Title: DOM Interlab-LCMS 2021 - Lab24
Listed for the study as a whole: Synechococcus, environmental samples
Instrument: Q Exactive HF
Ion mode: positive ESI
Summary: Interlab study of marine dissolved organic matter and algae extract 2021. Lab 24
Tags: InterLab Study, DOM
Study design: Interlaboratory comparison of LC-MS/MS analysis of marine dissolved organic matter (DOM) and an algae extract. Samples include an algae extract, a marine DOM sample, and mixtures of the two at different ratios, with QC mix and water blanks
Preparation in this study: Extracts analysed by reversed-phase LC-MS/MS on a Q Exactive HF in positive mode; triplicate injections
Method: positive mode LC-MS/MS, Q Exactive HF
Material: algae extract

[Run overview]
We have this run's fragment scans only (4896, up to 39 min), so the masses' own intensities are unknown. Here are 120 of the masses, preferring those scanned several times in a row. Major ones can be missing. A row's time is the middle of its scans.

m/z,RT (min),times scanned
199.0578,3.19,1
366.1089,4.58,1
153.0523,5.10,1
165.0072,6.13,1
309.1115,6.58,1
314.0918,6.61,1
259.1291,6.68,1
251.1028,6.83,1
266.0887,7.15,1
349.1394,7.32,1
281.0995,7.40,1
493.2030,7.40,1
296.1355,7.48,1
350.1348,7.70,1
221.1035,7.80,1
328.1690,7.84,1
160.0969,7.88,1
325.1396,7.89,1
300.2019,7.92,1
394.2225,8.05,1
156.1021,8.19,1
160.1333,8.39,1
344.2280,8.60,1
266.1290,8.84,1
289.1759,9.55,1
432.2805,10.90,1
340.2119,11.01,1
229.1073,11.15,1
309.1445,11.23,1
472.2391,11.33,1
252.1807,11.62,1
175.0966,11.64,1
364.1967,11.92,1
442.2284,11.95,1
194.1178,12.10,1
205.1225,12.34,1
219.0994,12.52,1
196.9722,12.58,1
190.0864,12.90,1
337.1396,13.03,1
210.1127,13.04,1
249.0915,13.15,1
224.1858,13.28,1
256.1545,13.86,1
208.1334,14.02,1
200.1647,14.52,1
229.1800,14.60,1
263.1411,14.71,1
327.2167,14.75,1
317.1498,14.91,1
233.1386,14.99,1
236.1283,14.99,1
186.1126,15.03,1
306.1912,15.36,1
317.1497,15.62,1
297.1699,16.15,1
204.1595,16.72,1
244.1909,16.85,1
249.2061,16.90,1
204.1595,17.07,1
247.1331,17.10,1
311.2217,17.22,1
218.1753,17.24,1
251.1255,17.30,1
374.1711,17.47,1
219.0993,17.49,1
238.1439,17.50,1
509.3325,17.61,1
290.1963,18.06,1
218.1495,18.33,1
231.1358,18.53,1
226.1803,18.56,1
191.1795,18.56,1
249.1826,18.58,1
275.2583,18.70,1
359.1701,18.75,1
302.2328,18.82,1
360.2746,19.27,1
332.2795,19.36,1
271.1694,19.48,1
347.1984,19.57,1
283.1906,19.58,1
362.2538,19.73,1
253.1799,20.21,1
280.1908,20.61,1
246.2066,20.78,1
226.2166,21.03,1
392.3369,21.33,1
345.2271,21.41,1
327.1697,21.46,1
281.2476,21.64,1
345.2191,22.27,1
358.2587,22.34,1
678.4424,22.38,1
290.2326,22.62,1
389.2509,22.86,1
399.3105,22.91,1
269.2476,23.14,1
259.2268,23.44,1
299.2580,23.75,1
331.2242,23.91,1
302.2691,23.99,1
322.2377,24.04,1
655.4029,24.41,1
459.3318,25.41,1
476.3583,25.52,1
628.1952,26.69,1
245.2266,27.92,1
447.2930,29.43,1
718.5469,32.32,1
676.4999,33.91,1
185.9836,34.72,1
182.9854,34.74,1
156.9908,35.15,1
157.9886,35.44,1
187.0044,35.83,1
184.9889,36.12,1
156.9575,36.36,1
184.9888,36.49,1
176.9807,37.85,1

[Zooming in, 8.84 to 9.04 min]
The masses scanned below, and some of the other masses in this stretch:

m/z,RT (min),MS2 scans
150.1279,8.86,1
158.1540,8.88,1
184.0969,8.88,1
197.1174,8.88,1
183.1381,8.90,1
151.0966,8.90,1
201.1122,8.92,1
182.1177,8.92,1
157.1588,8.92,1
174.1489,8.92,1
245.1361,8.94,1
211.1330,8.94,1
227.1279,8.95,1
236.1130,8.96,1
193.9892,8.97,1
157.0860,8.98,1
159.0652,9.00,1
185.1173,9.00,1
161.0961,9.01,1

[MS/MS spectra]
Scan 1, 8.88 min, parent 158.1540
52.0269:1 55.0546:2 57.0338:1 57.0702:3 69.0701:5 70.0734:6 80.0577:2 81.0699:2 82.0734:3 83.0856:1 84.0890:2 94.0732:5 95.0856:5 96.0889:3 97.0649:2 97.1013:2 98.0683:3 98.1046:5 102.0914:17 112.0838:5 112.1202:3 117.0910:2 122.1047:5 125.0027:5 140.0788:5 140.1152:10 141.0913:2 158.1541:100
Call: Ion C9H20NO+, likely [M+H]+ of C9H19NO; structure open.

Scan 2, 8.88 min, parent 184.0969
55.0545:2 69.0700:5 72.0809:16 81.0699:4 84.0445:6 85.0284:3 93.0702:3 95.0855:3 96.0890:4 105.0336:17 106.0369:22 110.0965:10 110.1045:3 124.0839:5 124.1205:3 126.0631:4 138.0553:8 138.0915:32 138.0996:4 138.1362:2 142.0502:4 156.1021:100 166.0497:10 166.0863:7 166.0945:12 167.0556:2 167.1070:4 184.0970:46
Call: The ion is C9H14NO3+. Estimated probability 1.00.
Peaks:
  m/z 184.0970 precursor
  m/z 166.0863 C9H12NO2+
  m/z 156.1021 C8H14NO2+
  m/z 142.0502 C6H8NO3+
  m/z 138.0915 C8H12NO+
  m/z 138.0553 C7H8NO2+
  m/z 110.0965 C7H12N+
  m/z 105.0336 C7H5O+
  m/z 84.0445 C4H6NO+
  m/z 72.0809 C4H10N+
  m/z 69.0700 C5H9+

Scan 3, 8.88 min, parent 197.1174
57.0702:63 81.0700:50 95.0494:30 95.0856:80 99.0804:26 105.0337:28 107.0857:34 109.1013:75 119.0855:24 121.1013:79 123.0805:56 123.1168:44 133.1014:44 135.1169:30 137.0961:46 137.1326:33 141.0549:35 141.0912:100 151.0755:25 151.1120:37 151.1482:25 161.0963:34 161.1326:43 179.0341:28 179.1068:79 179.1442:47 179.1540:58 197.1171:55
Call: The ion is C11H17O3+. Estimated probability 1.00.
Peaks:
  m/z 197.1171 precursor
  m/z 179.1068 C11H15O2+
  m/z 161.0963 C11H13O+
  m/z 151.1120 C10H15O+
  m/z 151.0755 C9H11O2+
  m/z 141.0912 C8H13O2+
  m/z 141.0549 C7H9O3+
  m/z 137.0961 C9H13O+
  m/z 135.1169 C10H15+
  m/z 133.1014 C10H13+
  m/z 123.1168 C9H15+
  m/z 123.0805 C8H11O+
  m/z 119.0855 C9H11+
  m/z 109.1013 C8H13+
  m/z 107.0857 C8H11+
  m/z 105.0337 C7H5O+
  m/z 99.0804 C6H11O+
  m/z 95.0856 C7H11+
  m/z 95.0494 C6H7O+
  m/z 81.0700 C6H9+
  m/z 57.0702 C4H9+

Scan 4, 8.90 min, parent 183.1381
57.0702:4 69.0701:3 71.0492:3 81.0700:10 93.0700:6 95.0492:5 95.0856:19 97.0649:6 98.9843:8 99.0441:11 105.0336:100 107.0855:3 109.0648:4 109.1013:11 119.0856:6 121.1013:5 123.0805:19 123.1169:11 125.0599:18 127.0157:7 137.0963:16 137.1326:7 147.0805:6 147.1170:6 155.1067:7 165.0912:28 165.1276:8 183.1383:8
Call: Ion C11H19O2+, likely [M+H]+ of C11H18O2; structure open.

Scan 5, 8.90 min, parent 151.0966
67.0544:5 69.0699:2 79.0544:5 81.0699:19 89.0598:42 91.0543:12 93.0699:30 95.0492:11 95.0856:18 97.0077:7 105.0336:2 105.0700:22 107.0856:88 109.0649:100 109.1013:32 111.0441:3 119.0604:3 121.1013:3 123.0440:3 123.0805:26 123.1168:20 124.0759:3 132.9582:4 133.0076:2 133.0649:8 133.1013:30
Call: Ion C6H15O4+, likely [M+H]+ of C6H14O4; structure open. Much of the strong signal is not assigned to this ion.

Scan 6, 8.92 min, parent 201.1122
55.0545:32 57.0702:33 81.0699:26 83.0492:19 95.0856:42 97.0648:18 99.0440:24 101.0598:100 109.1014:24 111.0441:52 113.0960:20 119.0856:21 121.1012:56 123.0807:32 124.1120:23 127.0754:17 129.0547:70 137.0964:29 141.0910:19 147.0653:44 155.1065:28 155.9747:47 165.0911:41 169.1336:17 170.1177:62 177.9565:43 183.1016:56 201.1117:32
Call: The ion is C10H17O4+. Estimated probability 0.98.
Peaks:
  m/z 201.1117 precursor
  m/z 183.1016 C10H15O3+
  m/z 165.0911 C10H13O2+
  m/z 155.1065 C9H15O2+
  m/z 147.0653 C6H11O4+
  m/z 141.0910 C8H13O2+
  m/z 137.0964 C9H13O+
  m/z 129.0547 C6H9O3+
  m/z 127.0754 C7H11O2+
  m/z 123.0807 C8H11O+
  m/z 119.0856 C9H11+
  m/z 113.0960 C7H13O+
  m/z 111.0441 C6H7O2+
  m/z 109.1014 C8H13+
  m/z 101.0598 C5H9O2+
  m/z 99.0440 C5H7O2+
  m/z 97.0648 C6H9O+
  m/z 95.0856 C7H11+
  m/z 83.0492 C5H7O+
  m/z 81.0699 C6H9+
  m/z 57.0702 C4H9+
  m/z 55.0545 C4H7+

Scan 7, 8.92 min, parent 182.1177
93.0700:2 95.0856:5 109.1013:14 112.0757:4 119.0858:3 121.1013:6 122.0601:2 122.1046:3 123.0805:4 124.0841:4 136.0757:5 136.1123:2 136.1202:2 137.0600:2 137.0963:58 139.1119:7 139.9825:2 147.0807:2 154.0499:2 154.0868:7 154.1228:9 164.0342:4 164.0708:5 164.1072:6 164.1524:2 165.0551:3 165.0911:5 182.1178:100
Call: Ion C10H16NO2+, likely [M+H]+ of C10H15NO2; structure open. Estimated probability 0.87.
Peaks:
  m/z 182.1178 precursor
  m/z 165.0911 C10H13O2+
  m/z 164.1072 C10H14NO+
  m/z 154.1228 C9H16NO+
  m/z 154.0868 C8H12NO2+
  m/z 139.1119 C9H15O+
  m/z 137.0963 C9H13O+
  m/z 136.0757 C8H10NO+
  m/z 123.0805 C8H11O+
  m/z 119.0858 C9H11+
  m/z 112.0757 C6H10NO+
  m/z 109.1013 C8H13+
  m/z 95.0856 C7H11+

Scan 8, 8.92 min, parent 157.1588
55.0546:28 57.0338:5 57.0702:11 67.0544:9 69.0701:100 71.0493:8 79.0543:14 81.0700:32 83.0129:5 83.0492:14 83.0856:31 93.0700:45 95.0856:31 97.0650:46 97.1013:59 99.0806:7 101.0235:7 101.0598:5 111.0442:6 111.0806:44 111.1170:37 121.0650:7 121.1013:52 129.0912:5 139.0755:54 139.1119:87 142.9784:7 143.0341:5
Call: Ion C10H21O+, likely [M+H]+ of C10H20O; structure open.

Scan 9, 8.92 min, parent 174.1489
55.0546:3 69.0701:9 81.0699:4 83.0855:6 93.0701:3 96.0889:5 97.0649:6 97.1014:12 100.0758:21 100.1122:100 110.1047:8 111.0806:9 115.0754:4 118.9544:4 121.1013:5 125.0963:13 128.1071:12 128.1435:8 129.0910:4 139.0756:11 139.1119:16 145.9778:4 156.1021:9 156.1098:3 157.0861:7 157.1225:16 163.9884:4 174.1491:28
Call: The ion is C9H20NO2+. Estimated probability 1.00.
Peaks:
  m/z 174.1491 precursor
  m/z 157.1225 C9H17O2+
  m/z 139.1119 C9H15O+
  m/z 129.0910 C7H13O2+
  m/z 128.1435 C8H18N+
  m/z 128.1071 C7H14NO+
  m/z 125.0963 C8H13O+
  m/z 115.0754 C6H11O2+
  m/z 111.0806 C7H11O+
  m/z 100.1122 C6H14N+
  m/z 100.0758 C5H10NO+
  m/z 97.1014 C7H13+
  m/z 97.0649 C6H9O+
  m/z 83.0855 C6H11+
  m/z 81.0699 C6H9+
  m/z 69.0701 C5H9+

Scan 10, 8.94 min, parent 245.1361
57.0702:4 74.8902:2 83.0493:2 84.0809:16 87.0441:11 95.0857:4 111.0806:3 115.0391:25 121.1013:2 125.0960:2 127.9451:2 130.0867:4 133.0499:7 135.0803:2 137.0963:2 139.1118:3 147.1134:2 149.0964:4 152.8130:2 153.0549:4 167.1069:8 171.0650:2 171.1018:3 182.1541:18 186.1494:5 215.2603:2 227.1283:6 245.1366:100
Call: Fragments with one fitting formula: 171.1018 C9H15O3+, 95.0857 C7H11+, 84.0809 C5H10N+, 57.0702 C4H9+. Possible markers: 84.0809 (lysine or pipecolate immonium). Formula: undetermined. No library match.

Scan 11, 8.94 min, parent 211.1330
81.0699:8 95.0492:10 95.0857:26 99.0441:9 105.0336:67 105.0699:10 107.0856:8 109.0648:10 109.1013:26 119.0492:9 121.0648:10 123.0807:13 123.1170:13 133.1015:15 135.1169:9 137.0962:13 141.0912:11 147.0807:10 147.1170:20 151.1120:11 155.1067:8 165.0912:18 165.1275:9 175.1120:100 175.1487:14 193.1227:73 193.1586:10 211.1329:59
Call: The ion is C12H19O3+. Estimated probability 1.00.
Peaks:
  m/z 211.1329 precursor
  m/z 193.1227 C12H17O2+
  m/z 175.1120 C12H15O+
  m/z 165.1275 C11H17O+
  m/z 165.0912 C10H13O2+
  m/z 155.1067 C9H15O2+
  m/z 151.1120 C10H15O+
  m/z 147.1170 C11H15+
  m/z 147.0807 C10H11O+
  m/z 141.0912 C8H13O2+
  m/z 137.0962 C9H13O+
  m/z 135.1169 C10H15+
  m/z 133.1015 C10H13+
  m/z 123.1170 C9H15+
  m/z 123.0807 C8H11O+
  m/z 121.0648 C8H9O+
  m/z 109.1013 C8H13+
  m/z 109.0648 C7H9O+
  m/z 107.0856 C8H11+
  m/z 105.0699 C8H9+
  m/z 105.0336 C7H5O+
  m/z 99.0441 C5H7O2+
  m/z 95.0857 C7H11+
  m/z 95.0492 C6H7O+
  m/z 81.0699 C6H9+

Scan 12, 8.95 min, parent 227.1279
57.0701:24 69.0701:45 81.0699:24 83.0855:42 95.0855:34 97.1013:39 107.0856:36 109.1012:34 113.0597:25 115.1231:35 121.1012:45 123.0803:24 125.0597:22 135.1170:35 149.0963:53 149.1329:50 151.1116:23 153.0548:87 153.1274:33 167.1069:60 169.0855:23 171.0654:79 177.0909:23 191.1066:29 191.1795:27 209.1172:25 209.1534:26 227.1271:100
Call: The ion is C12H19O4+. Estimated probability 0.99.
Peaks:
  m/z 227.1271 precursor
  m/z 209.1172 C12H17O3+
  m/z 191.1066 C12H15O2+
  m/z 177.0909 C11H13O2+
  m/z 171.0654 C8H11O4+
  m/z 169.0855 C9H13O3+
  m/z 167.1069 C10H15O2+
  m/z 153.1274 C10H17O+
  m/z 153.0548 C8H9O3+
  m/z 151.1116 C10H15O+
  m/z 149.1329 C11H17+
  m/z 149.0963 C10H13O+
  m/z 135.1170 C10H15+
  m/z 125.0597 C7H9O2+
  m/z 123.0803 C8H11O+
  m/z 113.0597 C6H9O2+
  m/z 109.1012 C8H13+
  m/z 107.0856 C8H11+
  m/z 97.1013 C7H13+
  m/z 95.0855 C7H11+
  m/z 83.0855 C6H11+
  m/z 81.0699 C6H9+
  m/z 69.0701 C5H9+
  m/z 57.0701 C4H9+

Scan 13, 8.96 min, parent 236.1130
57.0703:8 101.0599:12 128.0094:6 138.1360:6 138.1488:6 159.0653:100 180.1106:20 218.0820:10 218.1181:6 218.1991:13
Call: [M+NH4]+ of C9H14O6; a weak lead is triacetin, CC(=O)OCC(COC(C)=O)OC(C)=O or something close to it. Estimated probability 0.63.
Peaks:
  m/z 159.0653 C7H11O4+
  m/z 101.0599 C5H9O2+
  m/z 57.0703 C4H9+
Candidates for C9H14O6 [M+NH4]+, with the chance of each:
  triacetin, CC(=O)OCC(COC(C)=O)OC(C)=O (0.38)
  1,1-diacetyloxypropan-2-yl acetate, CC(=O)OC(C)C(OC(C)=O)OC(C)=O (0.08)
  something else (0.54)

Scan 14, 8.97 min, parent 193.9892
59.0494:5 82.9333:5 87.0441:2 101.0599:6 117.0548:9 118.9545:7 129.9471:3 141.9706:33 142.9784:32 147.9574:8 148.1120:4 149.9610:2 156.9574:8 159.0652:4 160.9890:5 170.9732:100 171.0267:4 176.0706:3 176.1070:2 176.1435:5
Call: Reads as inorganic or metal-containing ion. Estimated probability 0.80.

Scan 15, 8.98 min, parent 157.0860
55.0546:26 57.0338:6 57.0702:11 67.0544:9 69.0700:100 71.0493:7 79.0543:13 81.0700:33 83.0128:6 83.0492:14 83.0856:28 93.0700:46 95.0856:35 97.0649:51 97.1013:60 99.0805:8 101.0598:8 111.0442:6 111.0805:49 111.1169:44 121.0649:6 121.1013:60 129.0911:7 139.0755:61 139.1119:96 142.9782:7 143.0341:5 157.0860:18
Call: Ion C8H13O3+, likely [M+H]+ of C8H12O3; structure open. Estimated probability 0.76.
Peaks:
  m/z 157.0860 precursor
  m/z 139.0755 C8H11O2+
  m/z 129.0911 C7H13O2+
  m/z 121.0649 C8H9O+
  m/z 111.0805 C7H11O+
  m/z 111.0442 C6H7O2+
  m/z 101.0598 C5H9O2+
  m/z 99.0805 C6H11O+
  m/z 97.0649 C6H9O+
  m/z 95.0856 C7H11+
  m/z 93.0700 C7H9+
  m/z 83.0856 C6H11+
  m/z 83.0492 C5H7O+
  m/z 83.0128 C4H3O2+
  m/z 81.0700 C6H9+
  m/z 79.0543 C6H7+
  m/z 71.0493 C4H7O+
  m/z 69.0700 C5H9+
  m/z 67.0544 C5H7+
  m/z 57.0702 C4H9+
  m/z 57.0338 C3H5O+
  m/z 55.0546 C4H7+

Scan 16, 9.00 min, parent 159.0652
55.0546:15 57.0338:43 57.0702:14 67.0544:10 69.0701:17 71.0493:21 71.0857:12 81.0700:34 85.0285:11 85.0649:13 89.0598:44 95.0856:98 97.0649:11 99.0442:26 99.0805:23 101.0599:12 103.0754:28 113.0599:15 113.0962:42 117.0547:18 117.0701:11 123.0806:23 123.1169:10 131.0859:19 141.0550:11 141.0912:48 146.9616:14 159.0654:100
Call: The ion is C7H11O4+. May be an in-source fragment. Estimated probability 0.99.
Peaks:
  m/z 159.0654 precursor
  m/z 141.0550 C7H9O3+
  m/z 117.0547 C5H9O3+
  m/z 113.0599 C6H9O2+
  m/z 103.0754 C5H11O2+
  m/z 101.0599 C5H9O2+
  m/z 99.0442 C5H7O2+
  m/z 97.0649 C6H9O+
  m/z 89.0598 C4H9O2+
  m/z 85.0649 C5H9O+
  m/z 85.0285 C4H5O2+
  m/z 81.0700 C6H9+
  m/z 71.0857 C5H11+
  m/z 71.0493 C4H7O+
  m/z 69.0701 C5H9+
  m/z 67.0544 C5H7+
  m/z 57.0702 C4H9+
  m/z 57.0338 C3H5O+
  m/z 55.0546 C4H7+

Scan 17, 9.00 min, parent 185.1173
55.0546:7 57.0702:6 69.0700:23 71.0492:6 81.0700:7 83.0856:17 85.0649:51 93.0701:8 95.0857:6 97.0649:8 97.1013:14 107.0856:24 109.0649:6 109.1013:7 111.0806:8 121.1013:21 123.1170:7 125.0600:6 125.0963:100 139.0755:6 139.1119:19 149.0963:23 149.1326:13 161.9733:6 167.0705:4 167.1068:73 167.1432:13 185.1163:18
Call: Ion C10H17O3+, likely [M+H]+ of C10H16O3; structure open. Estimated probability 0.86.
Peaks:
  m/z 185.1163 precursor
  m/z 167.1068 C10H15O2+
  m/z 149.0963 C10H13O+
  m/z 139.1119 C9H15O+
  m/z 139.0755 C8H11O2+
  m/z 125.0963 C8H13O+
  m/z 125.0600 C7H9O2+
  m/z 123.1170 C9H15+
  m/z 111.0806 C7H11O+
  m/z 109.1013 C8H13+
  m/z 109.0649 C7H9O+
  m/z 107.0856 C8H11+
  m/z 97.1013 C7H13+
  m/z 97.0649 C6H9O+
  m/z 95.0857 C7H11+
  m/z 93.0701 C7H9+
  m/z 85.0649 C5H9O+
  m/z 83.0856 C6H11+
  m/z 81.0700 C6H9+
  m/z 71.0492 C4H7O+
  m/z 69.0700 C5H9+
  m/z 57.0702 C4H9+
  m/z 55.0546 C4H7+
Candidates for C10H16O3 [M+H]+, with the chance of each:
  3-isopropenyl-6-oxoheptanoic acid, C=C(C)C(CCC(C)=O)CC(=O)O (0.14)
  something else (0.86)

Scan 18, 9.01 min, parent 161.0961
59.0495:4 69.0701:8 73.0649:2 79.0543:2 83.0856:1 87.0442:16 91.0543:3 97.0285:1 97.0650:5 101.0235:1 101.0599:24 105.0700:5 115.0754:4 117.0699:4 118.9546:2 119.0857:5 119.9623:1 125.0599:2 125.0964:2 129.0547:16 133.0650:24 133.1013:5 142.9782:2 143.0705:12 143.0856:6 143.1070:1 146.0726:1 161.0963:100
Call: The ion is C11H13O+.

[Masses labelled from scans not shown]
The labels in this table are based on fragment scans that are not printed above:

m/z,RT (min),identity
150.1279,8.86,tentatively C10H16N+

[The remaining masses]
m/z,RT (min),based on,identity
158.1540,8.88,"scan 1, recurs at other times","probably C9H19NO [M+H]+ (perhaps background, or a peak's tail)"
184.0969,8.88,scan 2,C9H14NO3+
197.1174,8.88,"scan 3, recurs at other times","C11H17O3+ (perhaps background, or a peak's tail)"
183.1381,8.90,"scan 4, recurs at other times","probably C11H18O2 [M+H]+ (perhaps background, or a peak's tail)"
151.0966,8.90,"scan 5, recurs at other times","probably C6H14O4 [M+H]+ (the spectrum may be mixed) (perhaps background, or a peak's tail)"
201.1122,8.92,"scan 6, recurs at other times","C10H17O4+ (perhaps background, or a peak's tail)"
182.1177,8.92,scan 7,probably C10H15NO2 [M+H]+
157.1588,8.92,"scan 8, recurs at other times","probably C10H20O [M+H]+ (perhaps background, or a peak's tail)"
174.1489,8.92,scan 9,C9H20NO2+
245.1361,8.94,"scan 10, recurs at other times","unknown (perhaps background, or a peak's tail)"
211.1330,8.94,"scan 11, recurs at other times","C12H19O3+ (perhaps background, or a peak's tail)"
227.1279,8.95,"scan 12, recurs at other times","C12H19O4+ (perhaps background, or a peak's tail)"
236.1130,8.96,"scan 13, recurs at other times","tentatively triacetin or an isomer, C9H14O6 [M+NH4]+ (perhaps background, or a peak's tail)"
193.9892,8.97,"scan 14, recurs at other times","probably an inorganic or metal-containing ion (perhaps background, or a peak's tail)"
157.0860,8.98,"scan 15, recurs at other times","probably C8H12O3 [M+H]+ (perhaps background, or a peak's tail)"
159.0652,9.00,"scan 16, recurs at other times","C7H11O4+ (perhaps background, or a peak's tail)"
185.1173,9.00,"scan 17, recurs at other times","probably C10H16O3 [M+H]+ (perhaps background, or a peak's tail)"
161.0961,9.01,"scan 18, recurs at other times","probably C11H13O+ (perhaps background, or a peak's tail)"